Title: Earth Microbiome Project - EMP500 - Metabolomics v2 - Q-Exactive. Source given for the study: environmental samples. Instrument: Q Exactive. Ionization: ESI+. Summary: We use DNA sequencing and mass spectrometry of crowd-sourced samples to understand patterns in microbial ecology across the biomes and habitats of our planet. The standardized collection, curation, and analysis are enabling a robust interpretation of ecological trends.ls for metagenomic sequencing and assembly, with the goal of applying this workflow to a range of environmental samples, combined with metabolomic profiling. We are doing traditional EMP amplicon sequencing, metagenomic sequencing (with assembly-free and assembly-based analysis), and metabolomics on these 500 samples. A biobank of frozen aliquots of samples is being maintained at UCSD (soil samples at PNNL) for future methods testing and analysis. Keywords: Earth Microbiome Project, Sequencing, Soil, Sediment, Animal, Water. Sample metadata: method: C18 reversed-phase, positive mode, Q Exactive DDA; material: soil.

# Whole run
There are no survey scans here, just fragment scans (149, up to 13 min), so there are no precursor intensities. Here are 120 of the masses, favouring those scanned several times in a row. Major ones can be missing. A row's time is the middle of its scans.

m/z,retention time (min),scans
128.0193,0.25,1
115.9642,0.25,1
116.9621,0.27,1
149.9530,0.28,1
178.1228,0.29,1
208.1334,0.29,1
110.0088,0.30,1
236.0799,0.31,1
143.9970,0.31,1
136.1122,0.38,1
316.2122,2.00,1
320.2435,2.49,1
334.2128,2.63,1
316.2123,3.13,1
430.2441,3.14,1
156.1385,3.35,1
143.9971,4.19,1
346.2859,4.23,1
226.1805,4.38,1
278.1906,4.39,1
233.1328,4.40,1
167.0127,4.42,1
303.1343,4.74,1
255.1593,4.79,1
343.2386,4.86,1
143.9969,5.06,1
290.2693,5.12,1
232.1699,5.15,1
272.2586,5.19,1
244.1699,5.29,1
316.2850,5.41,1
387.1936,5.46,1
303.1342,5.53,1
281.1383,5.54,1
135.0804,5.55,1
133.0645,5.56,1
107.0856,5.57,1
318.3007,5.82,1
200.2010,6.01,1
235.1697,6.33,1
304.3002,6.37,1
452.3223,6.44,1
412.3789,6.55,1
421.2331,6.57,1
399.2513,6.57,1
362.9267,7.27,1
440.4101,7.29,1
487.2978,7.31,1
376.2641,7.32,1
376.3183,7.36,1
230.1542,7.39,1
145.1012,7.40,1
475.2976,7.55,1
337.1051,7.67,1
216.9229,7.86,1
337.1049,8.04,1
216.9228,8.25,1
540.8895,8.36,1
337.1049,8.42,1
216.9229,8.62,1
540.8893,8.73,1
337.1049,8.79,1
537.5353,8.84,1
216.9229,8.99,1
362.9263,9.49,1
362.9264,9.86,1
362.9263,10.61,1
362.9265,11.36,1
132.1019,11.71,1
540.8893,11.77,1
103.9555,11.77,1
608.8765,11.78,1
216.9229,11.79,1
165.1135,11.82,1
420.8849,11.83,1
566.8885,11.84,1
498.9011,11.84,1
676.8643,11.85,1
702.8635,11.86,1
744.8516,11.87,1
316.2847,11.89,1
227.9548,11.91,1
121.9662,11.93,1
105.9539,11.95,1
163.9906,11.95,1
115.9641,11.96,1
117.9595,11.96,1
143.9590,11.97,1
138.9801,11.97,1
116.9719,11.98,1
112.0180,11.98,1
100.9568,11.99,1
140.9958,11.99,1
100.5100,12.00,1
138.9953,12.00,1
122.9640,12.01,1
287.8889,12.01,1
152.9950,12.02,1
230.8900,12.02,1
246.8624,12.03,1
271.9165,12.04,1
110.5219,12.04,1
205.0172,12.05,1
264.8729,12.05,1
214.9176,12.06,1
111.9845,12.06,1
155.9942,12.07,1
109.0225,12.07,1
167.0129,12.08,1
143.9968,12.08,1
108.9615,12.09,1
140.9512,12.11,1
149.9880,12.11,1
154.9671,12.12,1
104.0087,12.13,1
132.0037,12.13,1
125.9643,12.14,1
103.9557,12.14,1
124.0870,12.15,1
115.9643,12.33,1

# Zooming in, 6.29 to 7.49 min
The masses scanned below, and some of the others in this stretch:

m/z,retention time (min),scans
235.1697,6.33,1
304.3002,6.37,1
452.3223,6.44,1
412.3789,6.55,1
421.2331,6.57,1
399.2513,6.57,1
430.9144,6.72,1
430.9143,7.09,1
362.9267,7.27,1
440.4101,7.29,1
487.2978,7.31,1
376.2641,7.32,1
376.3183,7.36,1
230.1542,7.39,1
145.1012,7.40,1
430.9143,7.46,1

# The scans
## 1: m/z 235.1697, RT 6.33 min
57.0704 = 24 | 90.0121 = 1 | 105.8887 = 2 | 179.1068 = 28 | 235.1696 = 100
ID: C15H23O2+; most likely C15H22O2 as [M+H]+. No structure assigned.
Peak assignments: 57.0704: C4H9+ (C11H14O2 lost) | 179.1068: C11H15O2+ (C4H8 lost) | 235.1696: C15H23O2+ precursor
Chance of each structure for C15H22O2 [M+H]+: 39% 3,5-Ditert-butyl-4-hydroxybenzaldehyde, CC(C)(C)c1cc(C=O)cc(C(C)(C)C)c1O | 6% 3,5-Di-tert-butylsalicylaldehyde, CC(C)(C)c1cc(C=O)c(O)c(C(C)(C)C)c1 | 55% not listed

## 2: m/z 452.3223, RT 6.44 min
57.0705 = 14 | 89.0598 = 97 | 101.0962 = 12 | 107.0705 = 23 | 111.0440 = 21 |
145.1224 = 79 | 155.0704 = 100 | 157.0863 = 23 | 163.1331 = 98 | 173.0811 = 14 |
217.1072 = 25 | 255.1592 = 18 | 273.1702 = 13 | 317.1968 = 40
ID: Likely Bis[2-(2-butoxyethoxy)ethyl] hexandioate, CCCCOCCOCCOC(=O)CCCCC(=O)OCCOCCOCCCC (C22H42O8, [M+NH4]+).
Peak assignments: 57.0705: C4H9+ (*CCCC) | 89.0598: C4H9O2+ | 101.0962: C6H13O+ (*CCOCCCC) | 107.0705: C4H11O3+ | 111.0440: C6H7O2+ | 145.1224: C8H17O2+ (*CCOCCOCCCC) | 155.0704: C8H11O3+ | 157.0863: C8H13O3+ | 163.1331: C8H19O3+ (*OCCOCCOCCCC) | 173.0811: C8H13O4+ | 217.1072: C10H17O5+
Chance of each structure for C22H42O8 [M+NH4]+: 70% Bis[2-(2-butoxyethoxy)ethyl] hexandioate, CCCCOCCOCCOC(=O)CCCCC(=O)OCCOCCOCCCC | 30% not listed

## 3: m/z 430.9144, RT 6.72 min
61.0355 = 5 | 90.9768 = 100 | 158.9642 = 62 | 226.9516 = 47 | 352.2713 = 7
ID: Likely salt cluster ion.

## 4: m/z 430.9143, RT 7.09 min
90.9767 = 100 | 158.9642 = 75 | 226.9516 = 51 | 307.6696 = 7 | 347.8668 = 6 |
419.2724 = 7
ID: Likely salt cluster ion.

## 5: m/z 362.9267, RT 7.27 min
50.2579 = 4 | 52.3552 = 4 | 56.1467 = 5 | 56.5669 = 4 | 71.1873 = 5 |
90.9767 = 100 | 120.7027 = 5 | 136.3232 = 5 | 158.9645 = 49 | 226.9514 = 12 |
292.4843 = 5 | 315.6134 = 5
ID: Likely salt cluster ion.

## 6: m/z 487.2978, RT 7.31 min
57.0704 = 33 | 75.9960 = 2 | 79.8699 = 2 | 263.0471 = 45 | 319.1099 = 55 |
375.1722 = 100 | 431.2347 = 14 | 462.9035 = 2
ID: [M+H]+ of C29H43O4P; best candidate, uncertain: CC(C)(C)c1cc2c(c(C(C)(C)C)c1)OP(=O)(O)Oc1c(cc(C(C)(C)C)cc1C(C)(C)C)C2. Class: Organic phosphoric acids and derivatives.
Peak assignments: 57.0704: C4H9+ | 263.0471: C13H12O4P+ | 319.1099: C17H20O4P+ (C12H24 lost) | 375.1722: C21H28O4P+ (C8H16 lost) | 431.2347: C25H36O4P+ (C4H8 lost)
Chance of each structure for C29H43O4P [M+H]+: 53% CC(C)(C)c1cc2c(c(C(C)(C)C)c1)OP(=O)(O)Oc1c(cc(C(C)(C)C)cc1C(C)(C)C)C2 | 4% CC(C)(C)c1ccc2c(C(C)(C)C)c1Cc1c(C(C)(C)C)ccc(c1C(C)(C)C)OP(=O)(O)O2 | 4% COP1(=O)Oc2c(cc(C(C)(C)C)cc2C(C)(C)C)-c2cc(C(C)(C)C)cc(C(C)(C)C)c2O1 | 4% CC(C)(C)c1cc2c(c(C(C)(C)C)c1)Cc1c(cc(C(C)(C)C)cc1C(C)(C)C)OP(=O)(O)O2 | 35% not listed

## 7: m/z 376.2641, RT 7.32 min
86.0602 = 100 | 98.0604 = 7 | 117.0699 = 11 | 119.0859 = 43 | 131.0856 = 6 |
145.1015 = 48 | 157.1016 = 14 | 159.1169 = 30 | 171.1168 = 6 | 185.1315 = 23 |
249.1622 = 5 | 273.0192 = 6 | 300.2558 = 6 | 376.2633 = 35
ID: Best ion formula, uncertain: C26H34NO+.
Peak assignments: 86.0602: C4H8NO+ | 98.0604: C5H8NO+ | 117.0699: C9H9+ | 119.0859: C9H11+ | 131.0856: C10H11+ | 145.1015: C11H13+ | 157.1016: C12H13+ | 159.1169: C12H15+ | 171.1168: C13H15+ | 185.1315: C14H17+ (C12H17NO lost) | 376.2633: C26H34NO+ precursor

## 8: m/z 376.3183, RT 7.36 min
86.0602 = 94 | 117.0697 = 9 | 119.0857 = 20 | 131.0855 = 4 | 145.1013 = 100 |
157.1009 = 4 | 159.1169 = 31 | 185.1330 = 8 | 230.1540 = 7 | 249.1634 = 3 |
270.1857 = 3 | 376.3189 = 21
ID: Unknown.

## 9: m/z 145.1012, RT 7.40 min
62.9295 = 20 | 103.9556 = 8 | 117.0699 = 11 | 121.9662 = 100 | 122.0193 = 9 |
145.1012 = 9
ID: Composition C11H13+; not identified further. This scan alone may not settle the call. Much of the strong signal is not assigned to this ion.

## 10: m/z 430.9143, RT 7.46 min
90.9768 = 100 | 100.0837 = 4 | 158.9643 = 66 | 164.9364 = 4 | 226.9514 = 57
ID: Likely salt cluster ion.

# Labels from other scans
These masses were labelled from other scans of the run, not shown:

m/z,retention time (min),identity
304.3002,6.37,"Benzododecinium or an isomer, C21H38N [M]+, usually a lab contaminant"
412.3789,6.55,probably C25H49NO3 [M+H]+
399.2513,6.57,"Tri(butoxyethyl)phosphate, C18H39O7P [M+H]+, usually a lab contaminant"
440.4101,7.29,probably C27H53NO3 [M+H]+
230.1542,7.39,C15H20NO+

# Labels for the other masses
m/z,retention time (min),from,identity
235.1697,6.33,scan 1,probably C15H22O2 [M+H]+
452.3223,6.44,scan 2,"likely Bis[2-(2-butoxyethoxy)ethyl] hexandioate, C22H42O8 [M+NH4]+, usually a lab contaminant"
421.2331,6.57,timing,"probably [M+Na]+ of the molecule that gives 399.2513 (Tri(butoxyethyl)phosphate), usually a lab contaminant"
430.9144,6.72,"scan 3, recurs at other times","probably a salt cluster ion (perhaps background, or a peak's tail)"
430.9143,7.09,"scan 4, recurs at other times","probably a salt cluster ion (perhaps background, or a peak's tail)"
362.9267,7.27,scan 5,probably a salt cluster ion
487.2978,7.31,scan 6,"tentatively CC(C)(C)c1cc2c(c(C(C)(C)C)c1)OP(=O)(O)Oc1c(cc(C(C)(C)C)cc1C(C)(C)C)C2, C29H43O4P [M+H]+, usually a lab contaminant"
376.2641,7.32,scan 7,tentatively C26H34NO+
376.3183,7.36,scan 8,unknown
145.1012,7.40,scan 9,probably C11H13+ (the spectrum may be mixed)
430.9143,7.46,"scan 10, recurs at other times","probably a salt cluster ion (perhaps background, or a peak's tail)"

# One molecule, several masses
- At 6.57 min, 2 masses probably come from one molecule, Tri(butoxyethyl)phosphate (C18H39O7P), usually a lab contaminant: 399.2513 [M+H]+ and 421.2331 [M+Na]+.